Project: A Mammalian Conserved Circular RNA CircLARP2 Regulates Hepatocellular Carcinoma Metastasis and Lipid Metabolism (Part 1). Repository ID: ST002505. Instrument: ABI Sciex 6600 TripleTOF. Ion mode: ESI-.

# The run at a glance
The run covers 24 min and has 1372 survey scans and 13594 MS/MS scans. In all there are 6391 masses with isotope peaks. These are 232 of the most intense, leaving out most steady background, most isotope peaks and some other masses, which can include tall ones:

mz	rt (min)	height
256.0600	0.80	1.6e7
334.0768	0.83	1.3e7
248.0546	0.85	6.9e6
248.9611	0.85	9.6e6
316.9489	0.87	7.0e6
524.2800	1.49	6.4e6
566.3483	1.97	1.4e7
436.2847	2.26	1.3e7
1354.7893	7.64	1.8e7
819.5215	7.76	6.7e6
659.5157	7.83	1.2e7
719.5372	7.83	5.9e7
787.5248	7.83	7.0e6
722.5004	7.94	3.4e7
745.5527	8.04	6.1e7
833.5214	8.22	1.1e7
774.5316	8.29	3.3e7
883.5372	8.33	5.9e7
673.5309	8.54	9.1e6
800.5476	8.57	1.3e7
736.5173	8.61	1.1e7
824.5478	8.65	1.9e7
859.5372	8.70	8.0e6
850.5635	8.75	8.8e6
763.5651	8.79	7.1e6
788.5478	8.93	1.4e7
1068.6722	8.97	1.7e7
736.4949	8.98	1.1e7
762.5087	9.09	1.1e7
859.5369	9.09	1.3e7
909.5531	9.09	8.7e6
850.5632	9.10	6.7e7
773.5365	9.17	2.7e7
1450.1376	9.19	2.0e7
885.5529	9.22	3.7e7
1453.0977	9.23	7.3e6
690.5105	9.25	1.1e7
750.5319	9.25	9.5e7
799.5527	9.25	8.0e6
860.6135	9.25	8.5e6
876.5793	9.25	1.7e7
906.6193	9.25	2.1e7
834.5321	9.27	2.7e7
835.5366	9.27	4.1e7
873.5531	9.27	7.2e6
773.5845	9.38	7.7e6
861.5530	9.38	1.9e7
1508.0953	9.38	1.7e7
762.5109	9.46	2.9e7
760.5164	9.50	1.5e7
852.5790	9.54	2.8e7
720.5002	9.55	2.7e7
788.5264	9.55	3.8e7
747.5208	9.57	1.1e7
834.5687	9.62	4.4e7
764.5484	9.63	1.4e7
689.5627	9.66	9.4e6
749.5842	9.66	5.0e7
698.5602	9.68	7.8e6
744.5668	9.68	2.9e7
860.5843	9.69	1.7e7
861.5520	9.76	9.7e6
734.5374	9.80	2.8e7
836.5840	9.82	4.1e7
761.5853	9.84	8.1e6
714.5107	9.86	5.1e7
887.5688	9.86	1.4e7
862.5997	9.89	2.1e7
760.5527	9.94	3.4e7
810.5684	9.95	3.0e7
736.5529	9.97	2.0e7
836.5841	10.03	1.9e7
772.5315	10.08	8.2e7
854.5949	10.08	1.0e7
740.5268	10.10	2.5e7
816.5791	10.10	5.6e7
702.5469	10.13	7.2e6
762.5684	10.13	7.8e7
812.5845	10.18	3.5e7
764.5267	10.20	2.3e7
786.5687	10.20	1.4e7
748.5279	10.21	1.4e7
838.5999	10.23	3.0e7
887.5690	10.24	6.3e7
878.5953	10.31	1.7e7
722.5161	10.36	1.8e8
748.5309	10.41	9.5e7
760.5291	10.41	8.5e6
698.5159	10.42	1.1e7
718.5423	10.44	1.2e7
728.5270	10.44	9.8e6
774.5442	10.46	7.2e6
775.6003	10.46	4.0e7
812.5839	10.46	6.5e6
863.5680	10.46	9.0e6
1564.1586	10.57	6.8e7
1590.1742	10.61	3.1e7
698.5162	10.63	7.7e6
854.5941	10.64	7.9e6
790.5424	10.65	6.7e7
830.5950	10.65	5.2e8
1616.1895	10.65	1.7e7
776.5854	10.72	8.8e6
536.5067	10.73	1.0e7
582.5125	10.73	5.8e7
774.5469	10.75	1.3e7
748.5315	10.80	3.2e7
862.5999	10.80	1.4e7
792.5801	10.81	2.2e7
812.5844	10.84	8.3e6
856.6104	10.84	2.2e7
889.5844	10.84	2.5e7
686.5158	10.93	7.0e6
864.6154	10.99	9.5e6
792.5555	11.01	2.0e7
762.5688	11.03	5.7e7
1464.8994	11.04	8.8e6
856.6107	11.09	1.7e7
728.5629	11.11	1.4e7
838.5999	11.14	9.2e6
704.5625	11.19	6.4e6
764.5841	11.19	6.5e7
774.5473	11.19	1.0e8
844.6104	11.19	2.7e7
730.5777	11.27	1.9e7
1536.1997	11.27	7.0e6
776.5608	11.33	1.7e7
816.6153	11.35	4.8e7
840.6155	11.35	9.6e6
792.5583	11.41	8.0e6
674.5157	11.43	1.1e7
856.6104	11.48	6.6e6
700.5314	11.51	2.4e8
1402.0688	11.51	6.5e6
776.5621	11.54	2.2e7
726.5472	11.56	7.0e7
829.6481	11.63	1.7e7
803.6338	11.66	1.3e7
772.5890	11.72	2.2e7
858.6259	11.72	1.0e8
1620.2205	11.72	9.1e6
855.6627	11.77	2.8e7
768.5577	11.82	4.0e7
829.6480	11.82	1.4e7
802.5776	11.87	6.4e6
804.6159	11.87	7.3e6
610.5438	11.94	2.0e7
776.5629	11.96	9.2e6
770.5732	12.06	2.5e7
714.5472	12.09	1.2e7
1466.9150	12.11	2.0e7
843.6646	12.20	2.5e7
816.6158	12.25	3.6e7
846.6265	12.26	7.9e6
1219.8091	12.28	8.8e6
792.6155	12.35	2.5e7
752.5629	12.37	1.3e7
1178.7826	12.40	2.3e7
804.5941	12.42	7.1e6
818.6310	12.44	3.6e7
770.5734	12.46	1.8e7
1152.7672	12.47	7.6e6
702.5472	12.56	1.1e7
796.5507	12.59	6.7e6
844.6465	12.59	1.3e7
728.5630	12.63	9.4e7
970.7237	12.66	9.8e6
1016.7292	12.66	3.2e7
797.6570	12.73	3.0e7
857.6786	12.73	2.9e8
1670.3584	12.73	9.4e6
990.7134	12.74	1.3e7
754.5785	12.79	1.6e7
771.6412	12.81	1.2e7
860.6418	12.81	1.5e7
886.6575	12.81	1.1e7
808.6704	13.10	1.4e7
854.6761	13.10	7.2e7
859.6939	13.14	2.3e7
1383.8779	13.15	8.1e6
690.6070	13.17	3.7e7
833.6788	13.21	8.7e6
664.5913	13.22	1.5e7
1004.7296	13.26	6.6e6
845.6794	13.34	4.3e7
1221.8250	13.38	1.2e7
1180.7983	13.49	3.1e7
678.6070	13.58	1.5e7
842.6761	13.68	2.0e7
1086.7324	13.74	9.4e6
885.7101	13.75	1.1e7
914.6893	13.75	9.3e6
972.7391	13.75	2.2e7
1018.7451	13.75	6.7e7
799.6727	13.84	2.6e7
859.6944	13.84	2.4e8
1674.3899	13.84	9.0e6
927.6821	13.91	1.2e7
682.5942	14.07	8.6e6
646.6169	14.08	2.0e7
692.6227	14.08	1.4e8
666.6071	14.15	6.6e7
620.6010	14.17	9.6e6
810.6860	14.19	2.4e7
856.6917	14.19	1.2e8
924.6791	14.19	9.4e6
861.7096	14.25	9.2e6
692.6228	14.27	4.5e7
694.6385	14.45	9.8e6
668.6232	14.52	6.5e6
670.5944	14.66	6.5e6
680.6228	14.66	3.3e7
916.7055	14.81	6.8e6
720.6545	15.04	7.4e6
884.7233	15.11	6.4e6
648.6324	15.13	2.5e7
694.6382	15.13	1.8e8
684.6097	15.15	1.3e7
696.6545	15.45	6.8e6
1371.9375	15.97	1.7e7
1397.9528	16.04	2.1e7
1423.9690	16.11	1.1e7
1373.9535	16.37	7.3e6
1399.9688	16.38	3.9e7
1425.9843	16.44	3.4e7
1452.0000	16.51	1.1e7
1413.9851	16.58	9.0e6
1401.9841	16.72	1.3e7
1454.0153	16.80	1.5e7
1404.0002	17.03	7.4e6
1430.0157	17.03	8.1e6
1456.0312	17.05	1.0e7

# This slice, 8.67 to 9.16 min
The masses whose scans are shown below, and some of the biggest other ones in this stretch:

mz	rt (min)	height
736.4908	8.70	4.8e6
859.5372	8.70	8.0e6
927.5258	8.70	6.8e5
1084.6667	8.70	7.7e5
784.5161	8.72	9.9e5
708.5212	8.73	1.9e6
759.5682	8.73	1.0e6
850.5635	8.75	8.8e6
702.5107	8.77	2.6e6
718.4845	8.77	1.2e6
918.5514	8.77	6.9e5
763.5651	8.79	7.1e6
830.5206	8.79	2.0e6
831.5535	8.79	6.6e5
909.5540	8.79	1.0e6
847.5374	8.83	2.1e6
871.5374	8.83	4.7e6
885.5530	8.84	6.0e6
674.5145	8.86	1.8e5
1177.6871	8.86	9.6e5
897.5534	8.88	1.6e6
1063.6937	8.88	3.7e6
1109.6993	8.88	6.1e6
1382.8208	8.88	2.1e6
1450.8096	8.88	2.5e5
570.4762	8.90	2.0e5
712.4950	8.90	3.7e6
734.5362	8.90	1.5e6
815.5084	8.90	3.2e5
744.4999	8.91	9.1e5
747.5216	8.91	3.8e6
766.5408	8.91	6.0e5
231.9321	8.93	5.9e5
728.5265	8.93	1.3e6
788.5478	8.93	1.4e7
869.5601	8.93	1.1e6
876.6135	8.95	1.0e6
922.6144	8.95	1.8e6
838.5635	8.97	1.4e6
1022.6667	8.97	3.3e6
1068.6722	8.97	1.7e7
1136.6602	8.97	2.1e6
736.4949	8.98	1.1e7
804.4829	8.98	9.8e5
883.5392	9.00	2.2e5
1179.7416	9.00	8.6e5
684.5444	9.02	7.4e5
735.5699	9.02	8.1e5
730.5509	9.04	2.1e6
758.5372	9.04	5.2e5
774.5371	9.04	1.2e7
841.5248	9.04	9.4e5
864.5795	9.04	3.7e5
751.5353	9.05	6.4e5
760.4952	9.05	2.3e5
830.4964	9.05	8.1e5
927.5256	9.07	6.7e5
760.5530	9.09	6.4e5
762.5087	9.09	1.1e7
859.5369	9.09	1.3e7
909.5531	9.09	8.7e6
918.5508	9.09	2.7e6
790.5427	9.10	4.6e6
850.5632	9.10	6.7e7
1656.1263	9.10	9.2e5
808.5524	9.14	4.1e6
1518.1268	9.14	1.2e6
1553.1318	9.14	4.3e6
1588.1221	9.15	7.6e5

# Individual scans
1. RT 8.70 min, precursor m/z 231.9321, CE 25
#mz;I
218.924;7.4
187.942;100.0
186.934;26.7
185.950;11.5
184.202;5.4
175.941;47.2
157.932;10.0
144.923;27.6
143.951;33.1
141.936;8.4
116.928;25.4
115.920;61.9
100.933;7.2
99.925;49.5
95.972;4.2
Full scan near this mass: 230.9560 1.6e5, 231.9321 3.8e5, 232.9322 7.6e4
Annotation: Reads as inorganic or metal-containing ion.

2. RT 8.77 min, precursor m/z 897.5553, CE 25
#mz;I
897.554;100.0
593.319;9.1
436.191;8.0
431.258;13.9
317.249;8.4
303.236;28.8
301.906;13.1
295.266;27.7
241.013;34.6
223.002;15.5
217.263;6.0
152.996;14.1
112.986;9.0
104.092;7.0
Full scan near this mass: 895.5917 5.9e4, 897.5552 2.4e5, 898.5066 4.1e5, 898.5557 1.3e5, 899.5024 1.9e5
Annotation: [M-H]- of PI 19:1_20:4, C48H83O13P (rule-based lipid annotation). Double-bond positions are not determined.
Fragment ions: 152.996 C3H6O5P-; 223.002 C6H8O7P-; 241.013 C6H10O8P-; 317.249 C21H33O2-; 431.258 C22H40O6P-; 436.191 C26H28O6-•; 897.554 precursor

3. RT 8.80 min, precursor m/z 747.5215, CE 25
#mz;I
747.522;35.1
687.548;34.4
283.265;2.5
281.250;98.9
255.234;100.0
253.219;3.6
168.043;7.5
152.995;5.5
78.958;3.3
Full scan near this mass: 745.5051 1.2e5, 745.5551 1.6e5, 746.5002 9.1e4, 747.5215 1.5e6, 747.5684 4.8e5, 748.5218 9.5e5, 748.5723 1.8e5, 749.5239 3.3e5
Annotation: phosphatidylglycerol (or its isomer BMP); PG 16:0_18:1; C40H77O10P; [M-H]-.
Fragment ions: 152.995 C3H6O5P-; 255.234 C16H31O2-; 281.250 C18H33O2-; 747.522 precursor

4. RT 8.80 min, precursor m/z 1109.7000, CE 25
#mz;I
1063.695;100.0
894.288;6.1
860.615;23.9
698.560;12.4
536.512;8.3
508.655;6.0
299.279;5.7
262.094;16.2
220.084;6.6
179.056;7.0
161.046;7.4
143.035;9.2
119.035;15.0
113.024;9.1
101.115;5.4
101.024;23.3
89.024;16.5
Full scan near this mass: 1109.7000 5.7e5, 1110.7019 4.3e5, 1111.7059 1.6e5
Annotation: The ion is C55H101N2O20-.
Fragment ions: 89.024 C3H5O3-; 101.024 C4H5O3-; 113.024 C5H5O3-; 119.035 C4H7O4-; 143.035 C6H7O4-; 161.046 C6H9O5-; 179.056 C6H11O6-; 220.084 C8H14NO6-; 262.094 C10H16NO7-; 698.560 C40H76NO8-; 860.615 C46H86NO13-; 1063.695 C54H99N2O18- (CH2O2 lost)

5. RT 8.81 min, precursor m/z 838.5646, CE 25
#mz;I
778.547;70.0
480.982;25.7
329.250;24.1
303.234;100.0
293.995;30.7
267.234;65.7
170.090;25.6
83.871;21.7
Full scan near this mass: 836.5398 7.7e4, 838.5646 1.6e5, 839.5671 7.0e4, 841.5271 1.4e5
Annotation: Ion formula probably C46H81NO10P-.
Fragment ions: 267.234 C17H31O2-; 293.995 C12H7O7P-•; 303.234 C20H31O2-; 329.250 C22H33O2-

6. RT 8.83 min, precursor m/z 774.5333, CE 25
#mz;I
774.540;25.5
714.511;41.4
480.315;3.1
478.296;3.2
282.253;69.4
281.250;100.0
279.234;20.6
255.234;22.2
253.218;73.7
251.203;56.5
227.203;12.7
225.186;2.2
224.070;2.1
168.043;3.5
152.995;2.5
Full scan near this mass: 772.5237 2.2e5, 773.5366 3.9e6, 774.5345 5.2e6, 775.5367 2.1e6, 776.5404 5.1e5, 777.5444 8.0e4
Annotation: PC 16:1_16:1, C40H76NO8P, [M+HCOO]-; phosphatidylcholine by its class-specific fragments.
Fragment ions: 227.203 C14H27O2-; 251.203 C16H27O2-; 253.218 C16H29O2-; 255.234 C16H31O2-; 279.234 C18H31O2-; 281.250 C18H33O2-; 714.511 C39H73NO8P- (C2H4O2 lost); 774.540 precursor

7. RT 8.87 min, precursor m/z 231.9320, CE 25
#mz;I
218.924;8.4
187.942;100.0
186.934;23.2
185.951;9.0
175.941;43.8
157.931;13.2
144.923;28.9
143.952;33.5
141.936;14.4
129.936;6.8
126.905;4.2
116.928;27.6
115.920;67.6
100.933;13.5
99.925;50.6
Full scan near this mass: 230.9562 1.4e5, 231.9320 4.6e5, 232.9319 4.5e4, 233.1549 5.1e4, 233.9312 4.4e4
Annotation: Reads as inorganic or metal-containing ion.

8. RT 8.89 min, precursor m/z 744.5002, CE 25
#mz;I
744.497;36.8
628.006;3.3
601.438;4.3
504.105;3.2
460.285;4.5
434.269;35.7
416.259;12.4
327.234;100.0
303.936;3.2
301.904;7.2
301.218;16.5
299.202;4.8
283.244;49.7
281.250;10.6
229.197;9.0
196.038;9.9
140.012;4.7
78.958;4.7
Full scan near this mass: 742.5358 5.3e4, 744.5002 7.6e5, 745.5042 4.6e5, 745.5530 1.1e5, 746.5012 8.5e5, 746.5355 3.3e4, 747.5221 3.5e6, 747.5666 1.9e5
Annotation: A weak lead: PE O-38:8, C43H72NO7P, [M-H]-.
Fragment ions: 140.012 C2H7NO4P-; 196.038 C5H11NO5P-; 229.197 C17H25-; 281.250 C18H33O2-; 283.244 C21H31-; 299.202 C20H27O2-; 301.218 C20H29O2-; 327.234 C22H31O2-; 416.259 C21H39NO5P-; 434.269 C21H41NO6P-; 460.285 C23H43NO6P-; 744.497 precursor

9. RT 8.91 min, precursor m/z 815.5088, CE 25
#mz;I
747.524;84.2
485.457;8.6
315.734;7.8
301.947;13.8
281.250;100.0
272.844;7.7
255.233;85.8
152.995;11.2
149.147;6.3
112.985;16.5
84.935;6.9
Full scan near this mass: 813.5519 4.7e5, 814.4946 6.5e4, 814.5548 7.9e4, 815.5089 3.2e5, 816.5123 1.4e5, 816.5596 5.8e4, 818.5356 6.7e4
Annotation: Elutes with scan 3, and together they fit one molecule, C40H77O10P, as [M-H]- there and [M-H+HCOONa]- here. The ion is then C41H77NaO12P-.
Fragment ions: 255.233 C16H31O2-; 281.250 C18H33O2-

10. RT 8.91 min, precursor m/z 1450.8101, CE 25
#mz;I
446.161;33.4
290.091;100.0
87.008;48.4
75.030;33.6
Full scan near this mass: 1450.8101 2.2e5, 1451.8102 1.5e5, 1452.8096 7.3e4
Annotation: Ion formula probably C68H121N3NaO28-. Another ion of the same compound would help confirm this.
Fragment ions: 290.091 C15H13N3NaO2-

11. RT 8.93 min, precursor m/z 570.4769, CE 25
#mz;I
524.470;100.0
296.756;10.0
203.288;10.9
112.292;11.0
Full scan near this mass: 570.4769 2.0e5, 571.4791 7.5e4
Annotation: Ion formula probably C33H64NO6-. Another ion of the same compound would help confirm this.
Fragment ions: 524.470 C32H62NO4- (CH2O2 lost)

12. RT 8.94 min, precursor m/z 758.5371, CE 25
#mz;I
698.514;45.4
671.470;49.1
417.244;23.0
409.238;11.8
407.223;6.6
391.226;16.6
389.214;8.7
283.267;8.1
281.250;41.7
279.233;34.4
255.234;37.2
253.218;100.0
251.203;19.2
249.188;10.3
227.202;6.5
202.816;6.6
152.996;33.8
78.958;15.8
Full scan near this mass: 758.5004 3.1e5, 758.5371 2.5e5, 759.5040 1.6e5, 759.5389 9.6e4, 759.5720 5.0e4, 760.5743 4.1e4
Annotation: Precursor loses C2H4O2 to 698.514. Ranked ion formulas (unconfirmed): C41H77NO9P- 0.95. Top candidate: [M-H]- of C41H78NO9P. Assuming C41H77NO9P-: assigned product ions: 698.514 C39H73NO7P-, 409.238 C19H38O7P-, 407.223 C26H31O4-, 391.226 C19H36O6P-, 389.214 C26H29O3-, 281.250 C18H33O2-, 279.233 C18H31O2-, 255.234 C16H31O2-, 253.218 C16H29O2-, 251.203 C16H27O2-, 249.188 C16H25O2-, 227.202 C14H27O2-, 152.996 C3H6O5P-, 78.958 O3P-. The spectrum may be mixed.

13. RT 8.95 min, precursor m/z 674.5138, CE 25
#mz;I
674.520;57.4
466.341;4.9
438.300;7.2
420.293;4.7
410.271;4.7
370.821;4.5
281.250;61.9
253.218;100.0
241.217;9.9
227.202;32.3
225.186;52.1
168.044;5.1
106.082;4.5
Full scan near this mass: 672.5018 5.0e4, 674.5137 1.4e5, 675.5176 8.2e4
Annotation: Ranked ion formulas (unconfirmed): C39H68N3O6- 0.48.

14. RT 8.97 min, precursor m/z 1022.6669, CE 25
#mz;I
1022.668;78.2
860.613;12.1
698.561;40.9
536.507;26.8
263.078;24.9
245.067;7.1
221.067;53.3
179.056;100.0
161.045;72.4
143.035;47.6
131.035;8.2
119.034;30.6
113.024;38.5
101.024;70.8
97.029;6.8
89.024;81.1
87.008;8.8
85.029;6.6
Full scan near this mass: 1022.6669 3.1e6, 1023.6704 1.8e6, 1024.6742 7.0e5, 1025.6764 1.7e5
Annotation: [M-H]- of C52H97NO18; a weak lead is iGb3Cer d18:1/16:0, CCCCCCCCCCCCCC=CC(O)C(COC1OC(CO)C(OC2OC(CO)C(O)C(OC3OC(CO)C(O)C(O)C3O)C2O)C(O)C1O)NC(=O)CCCCCCCCCCCCCCC or something close to it.
Fragment ions: 85.029 C4H5O2-; 119.034 C4H7O4-; 131.035 C5H7O4-; 143.035 C6H7O4-; 161.045 C6H9O5-; 179.056 C6H11O6-; 221.067 C8H13O7-; 245.067 C10H13O7-; 263.078 C10H15O8-; 698.561 C40H76NO8-; 860.613 C46H86NO13-; 1022.668 precursor

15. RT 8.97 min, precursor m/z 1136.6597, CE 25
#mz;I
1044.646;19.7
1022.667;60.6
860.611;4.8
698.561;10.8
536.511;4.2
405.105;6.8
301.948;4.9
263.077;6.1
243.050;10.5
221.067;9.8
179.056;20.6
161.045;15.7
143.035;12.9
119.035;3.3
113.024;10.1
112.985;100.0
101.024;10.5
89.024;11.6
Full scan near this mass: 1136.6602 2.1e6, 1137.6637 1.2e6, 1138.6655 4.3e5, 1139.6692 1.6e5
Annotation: Comes out with scan 14, and together they fit one molecule, C52H97NO18, as [M-H]- there and [M+CF3COO]- here. So this ion is probably C54H97F3NO20-.
Fragment ions: 112.985 C2F3O2-; 113.024 C5H5O3-; 143.035 C6H7O4-; 161.045 C6H9O5-; 179.056 C6H11O6-; 221.067 C8H13O7-; 243.050 C8H10F3O5-; 405.105 C16H21O12-; 1044.646 C52H93F3NO16- (C2H4O4 lost)

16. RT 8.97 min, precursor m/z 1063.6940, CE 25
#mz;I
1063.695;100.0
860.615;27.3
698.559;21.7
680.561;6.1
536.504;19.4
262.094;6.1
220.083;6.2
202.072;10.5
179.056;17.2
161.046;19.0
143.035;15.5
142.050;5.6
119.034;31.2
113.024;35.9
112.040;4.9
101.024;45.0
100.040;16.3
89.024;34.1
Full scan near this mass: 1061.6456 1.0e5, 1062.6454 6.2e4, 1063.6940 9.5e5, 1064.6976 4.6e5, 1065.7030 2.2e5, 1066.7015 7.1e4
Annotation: Elutes with scan 4, and the two masses fit one molecule, C54H100N2O18, as [M+HCOO]- there and [M-H]- here. So this ion is probably C54H99N2O18-.
Fragment ions: 113.024 C5H5O3-; 142.050 C6H8NO3-; 143.035 C6H7O4-; 161.046 C6H9O5-; 179.056 C6H11O6-; 202.072 C8H12NO5-; 220.083 C8H14NO6-; 262.094 C10H16NO7-; 680.561 C41H76O7-•; 698.559 C40H76NO8-; 860.615 C46H86NO13-; 1063.695 precursor

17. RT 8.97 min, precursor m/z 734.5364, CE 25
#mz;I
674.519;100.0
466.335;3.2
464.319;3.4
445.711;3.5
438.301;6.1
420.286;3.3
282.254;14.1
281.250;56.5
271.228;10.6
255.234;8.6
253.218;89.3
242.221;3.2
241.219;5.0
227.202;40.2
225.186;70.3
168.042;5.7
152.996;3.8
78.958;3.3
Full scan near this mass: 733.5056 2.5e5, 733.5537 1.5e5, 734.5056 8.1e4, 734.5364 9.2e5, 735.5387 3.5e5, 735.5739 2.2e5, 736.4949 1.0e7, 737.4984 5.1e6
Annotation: Ion formula probably C39H77NO9P-.
Fragment ions: 225.186 C14H25O2-; 227.202 C14H27O2-; 253.218 C16H29O2-; 255.234 C16H31O2-; 271.228 C16H31O3-; 281.250 C18H33O2-; 438.301 C21H45NO6P-

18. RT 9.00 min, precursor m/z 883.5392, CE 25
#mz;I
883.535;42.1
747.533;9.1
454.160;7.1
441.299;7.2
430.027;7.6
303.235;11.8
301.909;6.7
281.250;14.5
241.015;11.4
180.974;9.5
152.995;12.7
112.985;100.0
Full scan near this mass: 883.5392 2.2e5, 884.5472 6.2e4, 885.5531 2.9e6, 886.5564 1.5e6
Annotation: The ion is C47H80O13P-. This scan alone may not settle the call. Some main peaks are unassigned, so the spectrum may be mixed.

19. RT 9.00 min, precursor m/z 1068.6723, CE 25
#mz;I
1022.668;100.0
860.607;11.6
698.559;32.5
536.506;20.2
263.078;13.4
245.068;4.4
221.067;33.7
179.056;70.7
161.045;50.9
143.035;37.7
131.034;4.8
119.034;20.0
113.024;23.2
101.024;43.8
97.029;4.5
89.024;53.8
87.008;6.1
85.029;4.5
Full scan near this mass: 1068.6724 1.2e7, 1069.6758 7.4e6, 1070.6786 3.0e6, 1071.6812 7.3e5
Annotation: Elutes with scan 14, and together they fit one molecule, C52H97NO18, as [M-H]- there and [M+HCOO]- here. So this ion is probably C53H98NO20-.
Fragment ions: 85.029 C4H5O2-; 87.008 C3H3O3-; 97.029 C5H5O2-; 119.034 C4H7O4-; 131.034 C5H7O4-; 143.035 C6H7O4-; 161.045 C6H9O5-; 179.056 C6H11O6-; 221.067 C8H13O7-; 245.068 C10H13O7-; 263.078 C10H15O8-; 698.559 C40H76NO8-; 1022.668 C52H96NO18- (CH2O2 lost)

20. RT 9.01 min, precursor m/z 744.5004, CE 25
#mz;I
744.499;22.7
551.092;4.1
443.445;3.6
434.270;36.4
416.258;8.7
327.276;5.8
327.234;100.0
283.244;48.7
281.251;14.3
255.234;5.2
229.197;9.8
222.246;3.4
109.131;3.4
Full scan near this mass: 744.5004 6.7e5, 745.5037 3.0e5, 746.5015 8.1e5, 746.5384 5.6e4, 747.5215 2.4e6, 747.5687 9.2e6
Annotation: A weak lead: PE O-38:8, C43H72NO7P, [M-H]-.
Fragment ions: 229.197 C17H25-; 255.234 C16H31O2-; 283.244 C21H31-; 327.234 C22H31O2-; 416.258 C21H39NO5P-; 434.270 C21H41NO6P-; 744.499 precursor

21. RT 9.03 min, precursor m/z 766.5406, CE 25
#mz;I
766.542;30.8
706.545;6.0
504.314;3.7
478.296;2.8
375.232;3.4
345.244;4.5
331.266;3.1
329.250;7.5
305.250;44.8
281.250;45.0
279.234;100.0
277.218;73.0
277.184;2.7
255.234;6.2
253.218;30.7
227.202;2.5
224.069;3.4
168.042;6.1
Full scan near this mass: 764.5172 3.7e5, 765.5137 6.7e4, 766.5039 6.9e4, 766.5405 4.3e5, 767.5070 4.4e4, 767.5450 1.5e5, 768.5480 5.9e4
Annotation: Ion C43H77NO8P-, likely [M-H]- of C43H78NO8P; structure open.
Possible structures for C43H78NO8P [M-H]- (probability): CCC=CCC=CCC=CCCCCCCCC(=O)OCC(COP(=O)(O)OCCN(C)C)OC(=O)CCCCCCCC=CCCCCCCCC: 0.13; not listed: 0.87
Fragment ions: 253.218 C16H29O2-; 255.234 C16H31O2-; 277.218 C18H29O2-; 279.234 C18H31O2-; 281.250 C18H33O2-; 305.250 C20H33O2-; 329.250 C22H33O2-; 345.244 C22H33O3-; 766.542 precursor

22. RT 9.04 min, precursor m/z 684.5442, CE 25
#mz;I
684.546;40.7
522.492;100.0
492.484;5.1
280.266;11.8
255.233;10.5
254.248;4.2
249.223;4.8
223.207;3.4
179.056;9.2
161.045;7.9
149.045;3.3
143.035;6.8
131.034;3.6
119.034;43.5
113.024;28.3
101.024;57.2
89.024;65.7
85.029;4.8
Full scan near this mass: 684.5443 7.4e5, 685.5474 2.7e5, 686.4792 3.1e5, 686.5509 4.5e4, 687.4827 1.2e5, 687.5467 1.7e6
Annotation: Ion C39H74NO8-, likely [M-H]- of C39H75NO8; structure open.
Fragment ions: 85.029 C4H5O2-; 119.034 C4H7O4-; 143.035 C6H7O4-; 161.045 C6H9O5-; 179.056 C6H11O6-; 249.223 C17H29O-; 255.233 C16H31O2-; 280.266 C18H34NO-; 522.492 C33H64NO3-; 684.546 precursor

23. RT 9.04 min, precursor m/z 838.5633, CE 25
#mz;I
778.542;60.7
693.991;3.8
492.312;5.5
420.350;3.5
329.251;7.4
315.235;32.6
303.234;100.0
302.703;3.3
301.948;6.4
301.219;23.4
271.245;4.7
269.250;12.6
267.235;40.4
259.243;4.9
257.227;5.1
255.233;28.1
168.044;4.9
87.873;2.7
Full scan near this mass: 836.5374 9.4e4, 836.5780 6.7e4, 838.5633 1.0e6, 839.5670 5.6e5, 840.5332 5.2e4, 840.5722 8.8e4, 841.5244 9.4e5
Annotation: Lipid: PC 37:5 (C45H80NO8P, [M+HCOO]-).
Fragment ions: 168.044 C4H11NO4P-; 255.233 C16H31O2-; 259.243 C19H31-; 267.235 C17H31O2-; 269.250 C17H33O2-; 301.219 C20H29O2-; 303.234 C20H31O2-; 315.235 C21H31O2-; 492.312 C24H47NO7P-; 778.542 C44H77NO8P- (C2H4O2 lost)

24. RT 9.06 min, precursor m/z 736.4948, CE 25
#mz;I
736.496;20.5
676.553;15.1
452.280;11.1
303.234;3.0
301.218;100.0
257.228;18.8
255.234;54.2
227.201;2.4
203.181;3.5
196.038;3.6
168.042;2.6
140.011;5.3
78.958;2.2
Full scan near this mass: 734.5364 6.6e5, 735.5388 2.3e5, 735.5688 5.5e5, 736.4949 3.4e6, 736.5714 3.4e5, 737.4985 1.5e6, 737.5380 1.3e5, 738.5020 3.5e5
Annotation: [M-H]- of PE 16:0_20:5, C41H72NO8P (rule-based lipid annotation). Double-bond positions are not determined.
Fragment ions: 255.234 C16H31O2-; 257.228 C19H29-; 301.218 C20H29O2-; 452.280 C21H43NO7P-; 736.496 precursor

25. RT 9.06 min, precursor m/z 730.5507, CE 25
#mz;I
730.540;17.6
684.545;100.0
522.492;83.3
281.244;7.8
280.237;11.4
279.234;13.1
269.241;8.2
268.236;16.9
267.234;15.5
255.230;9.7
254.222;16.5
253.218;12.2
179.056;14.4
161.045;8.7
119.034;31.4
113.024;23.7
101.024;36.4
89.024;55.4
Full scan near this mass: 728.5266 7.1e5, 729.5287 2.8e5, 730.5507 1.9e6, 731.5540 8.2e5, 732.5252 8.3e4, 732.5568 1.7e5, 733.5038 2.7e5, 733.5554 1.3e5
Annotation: Elutes with scan 22, and the two masses fit one molecule, C39H75NO8, as [M-H]- there and [M+HCOO]- here. The ion is then C40H76NO10-.
Fragment ions: 179.056 C6H11O6-; 253.218 C16H29O2-; 267.234 C17H31O2-; 279.234 C18H31O2-; 522.492 C33H64NO3-; 684.545 C39H74NO8- (CH2O2 lost)

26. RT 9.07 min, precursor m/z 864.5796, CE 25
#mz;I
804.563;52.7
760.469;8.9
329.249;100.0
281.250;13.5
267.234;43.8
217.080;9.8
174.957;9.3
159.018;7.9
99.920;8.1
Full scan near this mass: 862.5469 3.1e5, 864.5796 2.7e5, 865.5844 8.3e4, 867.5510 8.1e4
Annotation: The ion is C48H83NO10P-.
Fragment ions: 267.234 C17H31O2-; 281.250 C18H33O2-; 329.249 C22H33O2-

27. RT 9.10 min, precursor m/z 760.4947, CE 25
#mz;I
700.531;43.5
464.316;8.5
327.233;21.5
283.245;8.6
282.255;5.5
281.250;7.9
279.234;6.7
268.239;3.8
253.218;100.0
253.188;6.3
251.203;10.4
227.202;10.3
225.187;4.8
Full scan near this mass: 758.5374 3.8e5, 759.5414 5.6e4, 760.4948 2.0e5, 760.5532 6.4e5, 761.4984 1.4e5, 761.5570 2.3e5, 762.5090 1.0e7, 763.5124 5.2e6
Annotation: [M-H]- of PE 38:7, C43H72NO8P.
Fragment ions: 225.187 C14H25O2-; 227.202 C14H27O2-; 251.203 C16H27O2-; 253.218 C16H29O2-; 279.234 C18H31O2-; 281.250 C18H33O2-; 283.245 C21H31-; 327.233 C15H36O5P-; 464.316 C23H47NO6P-

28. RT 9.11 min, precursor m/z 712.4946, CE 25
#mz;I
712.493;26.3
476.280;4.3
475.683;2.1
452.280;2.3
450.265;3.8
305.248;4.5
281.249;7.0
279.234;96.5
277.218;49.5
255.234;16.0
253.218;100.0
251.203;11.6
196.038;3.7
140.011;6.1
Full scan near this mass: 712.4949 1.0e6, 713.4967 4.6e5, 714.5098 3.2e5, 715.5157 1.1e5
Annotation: [M-H]- of PE 16:1_18:2, C39H72NO8P (rule-based lipid annotation).
Fragment ions: 140.011 C2H7NO4P-; 251.203 C16H27O2-; 253.218 C16H29O2-; 255.234 C16H31O2-; 277.218 C18H29O2-; 279.234 C18H31O2-; 281.249 C18H33O2-; 476.280 C23H43NO7P-; 712.493 precursor

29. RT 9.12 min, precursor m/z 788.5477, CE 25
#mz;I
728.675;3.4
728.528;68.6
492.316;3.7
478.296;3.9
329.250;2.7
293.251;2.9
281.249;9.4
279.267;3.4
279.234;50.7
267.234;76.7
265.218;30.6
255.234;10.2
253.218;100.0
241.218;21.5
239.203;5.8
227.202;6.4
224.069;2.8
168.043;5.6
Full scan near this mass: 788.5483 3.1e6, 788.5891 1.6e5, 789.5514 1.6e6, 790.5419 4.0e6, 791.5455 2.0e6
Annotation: The fragments point to phosphatidylcholine: PC 16:1_17:1, C41H78NO8P, [M+HCOO]-.
Fragment ions: 168.043 C4H11NO4P-; 227.202 C14H27O2-; 239.203 C15H27O2-; 241.218 C15H29O2-; 253.218 C16H29O2-; 255.234 C16H31O2-; 265.218 C17H29O2-; 267.234 C17H31O2-; 279.234 C18H31O2-; 281.249 C18H33O2-; 728.528 C40H75NO8P- (C2H4O2 lost)

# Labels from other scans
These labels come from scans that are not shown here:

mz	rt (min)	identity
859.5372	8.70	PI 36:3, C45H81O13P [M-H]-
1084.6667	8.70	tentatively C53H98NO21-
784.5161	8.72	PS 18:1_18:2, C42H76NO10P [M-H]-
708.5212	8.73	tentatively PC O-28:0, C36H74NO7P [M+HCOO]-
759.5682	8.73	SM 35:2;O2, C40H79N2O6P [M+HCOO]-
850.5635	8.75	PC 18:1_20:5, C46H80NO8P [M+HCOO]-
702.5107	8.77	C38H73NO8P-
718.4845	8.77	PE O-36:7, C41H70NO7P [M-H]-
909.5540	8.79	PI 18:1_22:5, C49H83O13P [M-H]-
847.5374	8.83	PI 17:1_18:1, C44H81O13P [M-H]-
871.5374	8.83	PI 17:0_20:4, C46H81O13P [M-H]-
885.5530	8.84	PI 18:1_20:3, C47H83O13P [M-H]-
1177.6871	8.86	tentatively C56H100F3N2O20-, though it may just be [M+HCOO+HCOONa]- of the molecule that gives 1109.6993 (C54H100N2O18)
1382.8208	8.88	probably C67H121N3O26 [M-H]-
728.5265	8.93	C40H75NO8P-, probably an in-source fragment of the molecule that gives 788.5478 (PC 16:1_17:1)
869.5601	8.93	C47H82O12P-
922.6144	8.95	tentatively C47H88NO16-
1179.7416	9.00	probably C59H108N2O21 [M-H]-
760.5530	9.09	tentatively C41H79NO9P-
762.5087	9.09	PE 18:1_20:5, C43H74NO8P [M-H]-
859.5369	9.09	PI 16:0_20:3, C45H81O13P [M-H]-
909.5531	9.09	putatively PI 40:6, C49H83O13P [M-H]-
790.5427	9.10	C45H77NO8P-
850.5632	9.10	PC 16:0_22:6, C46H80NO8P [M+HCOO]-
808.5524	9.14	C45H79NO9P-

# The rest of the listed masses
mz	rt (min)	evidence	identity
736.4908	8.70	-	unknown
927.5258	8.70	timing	probably [M-H+HCOONa]- of the molecule that gives 859.5372 (PI 36:3)
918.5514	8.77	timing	probably [M+HCOO+HCOONa]- of the molecule that gives 850.5635 (PC 18:1_20:5)
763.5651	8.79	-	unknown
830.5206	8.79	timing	probably [M+HCOO]- of the molecule that gives 784.5161 (PS 18:1_18:2)
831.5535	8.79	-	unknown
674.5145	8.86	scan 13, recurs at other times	unknown (perhaps background, or a peak's tail)
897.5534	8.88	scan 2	PI 19:1_20:4, C48H83O13P [M-H]-
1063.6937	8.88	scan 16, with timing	probably [M-H]- of the molecule that gives 1109.6993 (C54H100N2O18)
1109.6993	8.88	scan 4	C55H101N2O20-, which with 1063.6937 fits [M+HCOO]- of C54H100N2O18
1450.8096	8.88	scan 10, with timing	probably [M-H+HCOONa]- of the molecule that gives 1382.8208 (C67H121N3O26)
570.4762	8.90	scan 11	tentatively C33H64NO6-
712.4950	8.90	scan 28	PE 16:1_18:2, C39H72NO8P [M-H]-
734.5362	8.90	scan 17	tentatively C39H77NO9P-
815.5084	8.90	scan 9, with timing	probably [M-H+HCOONa]- of the molecule that gives 747.5216 (PG 16:0_18:1 or its isomer BMP)
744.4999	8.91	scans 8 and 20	tentatively PE O-38:8, C43H72NO7P [M-H]-
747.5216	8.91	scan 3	PG 16:0_18:1 or its isomer BMP, C40H77O10P [M-H]-
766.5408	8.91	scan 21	probably C43H78NO8P [M-H]-
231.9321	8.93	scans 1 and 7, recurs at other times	probably an inorganic or metal-containing ion (perhaps background, or a peak's tail)
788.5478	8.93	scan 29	PC 16:1_17:1, C41H78NO8P [M+HCOO]-
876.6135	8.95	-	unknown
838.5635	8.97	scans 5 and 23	PC 37:5, C45H80NO8P [M+HCOO]-
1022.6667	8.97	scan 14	tentatively iGb3Cer d18:1/16:0 or an isomer, C52H97NO18 [M-H]-
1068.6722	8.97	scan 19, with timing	probably [M+HCOO]- of the molecule that gives 1022.6667 (tentatively iGb3Cer d18:1/16:0 or an isomer)
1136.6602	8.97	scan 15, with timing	probably [M+CF3COO]- of the molecule that gives 1022.6667 (tentatively iGb3Cer d18:1/16:0 or an isomer)
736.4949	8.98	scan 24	PE 16:0_20:5, C41H72NO8P [M-H]-
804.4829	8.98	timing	probably [M-H+HCOONa]- of the molecule that gives 736.4949 (PE 16:0_20:5)
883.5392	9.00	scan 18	probably C47H80O13P- (the spectrum may be mixed)
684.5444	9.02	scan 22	probably C39H75NO8 [M-H]-
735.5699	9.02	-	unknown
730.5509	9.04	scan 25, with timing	probably [M+HCOO]- of the molecule that gives 684.5444 (C39H75NO8)
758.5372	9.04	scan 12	unknown
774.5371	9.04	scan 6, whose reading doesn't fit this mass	unknown
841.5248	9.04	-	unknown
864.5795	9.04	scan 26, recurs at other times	C48H83NO10P- (perhaps background, or a peak's tail)
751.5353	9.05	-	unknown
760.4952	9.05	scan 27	PE 38:7, C43H72NO8P [M-H]-
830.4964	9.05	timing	probably [M-H+HCOONa]- of the molecule that gives 762.5087 (PE 18:1_20:5)
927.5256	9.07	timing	probably [M-H+HCOONa]- of the molecule that gives 859.5369 (PI 16:0_20:3)
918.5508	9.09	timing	probably [M+HCOO+HCOONa]- of the molecule that gives 850.5632 (PC 16:0_22:6)
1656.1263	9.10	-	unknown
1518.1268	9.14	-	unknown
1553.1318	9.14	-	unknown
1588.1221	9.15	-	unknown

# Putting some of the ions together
- At 8.70 min, 2 masses probably come from one molecule, PI 36:3 (C45H81O13P): 859.5372 [M-H]- and 927.5258 [M-H+HCOONa]-.
- At 8.72 min, 2 masses probably come from one molecule, PS 18:1_18:2 (C42H76NO10P): 784.5161 [M-H]- and 830.5206 [M+HCOO]-.
- At 8.75 min, 2 masses probably come from one molecule, PC 18:1_20:5 (C46H80NO8P): 850.5635 [M+HCOO]- and 918.5514 [M+HCOO+HCOONa]-.
- At 8.88 min, 2 masses probably come from one molecule, C67H121N3O26: 1382.8208 [M-H]- and 1450.8096 [M-H+HCOONa]-.
- At 8.88 min, 2 masses probably come from one molecule, C54H100N2O18: 1109.6993 [M+HCOO]- and 1063.6937 [M-H]-.
- At 8.91 min, 2 masses probably come from one molecule, PG 16:0_18:1 or its isomer BMP (C40H77O10P): 747.5216 [M-H]- and 815.5084 [M-H+HCOONa]-.
- At 8.93 min, 2 masses probably come from one molecule, PC 16:1_17:1 (C41H78NO8P): 788.5478 [M+HCOO]- and 728.5265 fragment.
- At 8.97 min, 3 masses probably come from one molecule, tentatively iGb3Cer d18:1/16:0 or an isomer (C52H97NO18): 1022.6667 [M-H]-, 1068.6722 [M+HCOO]- and 1136.6602 [M+CF3COO]-.
- At 8.98 min, 2 masses probably come from one molecule, PE 16:0_20:5 (C41H72NO8P): 736.4949 [M-H]- and 804.4829 [M-H+HCOONa]-.
- At 9.02 min, 2 masses probably come from one molecule, C39H75NO8: 684.5444 [M-H]- and 730.5509 [M+HCOO]-.
- At 9.09 min, 2 masses probably come from one molecule, PI 16:0_20:3 (C45H81O13P): 859.5369 [M-H]- and 927.5256 [M-H+HCOONa]-.
- At 9.09 min, 2 masses probably come from one molecule, PE 18:1_20:5 (C43H74NO8P): 762.5087 [M-H]- and 830.4964 [M-H+HCOONa]-.
- At 9.10 min, 2 masses probably come from one molecule, PC 16:0_22:6 (C46H80NO8P): 850.5632 [M+HCOO]- and 918.5508 [M+HCOO+HCOONa]-.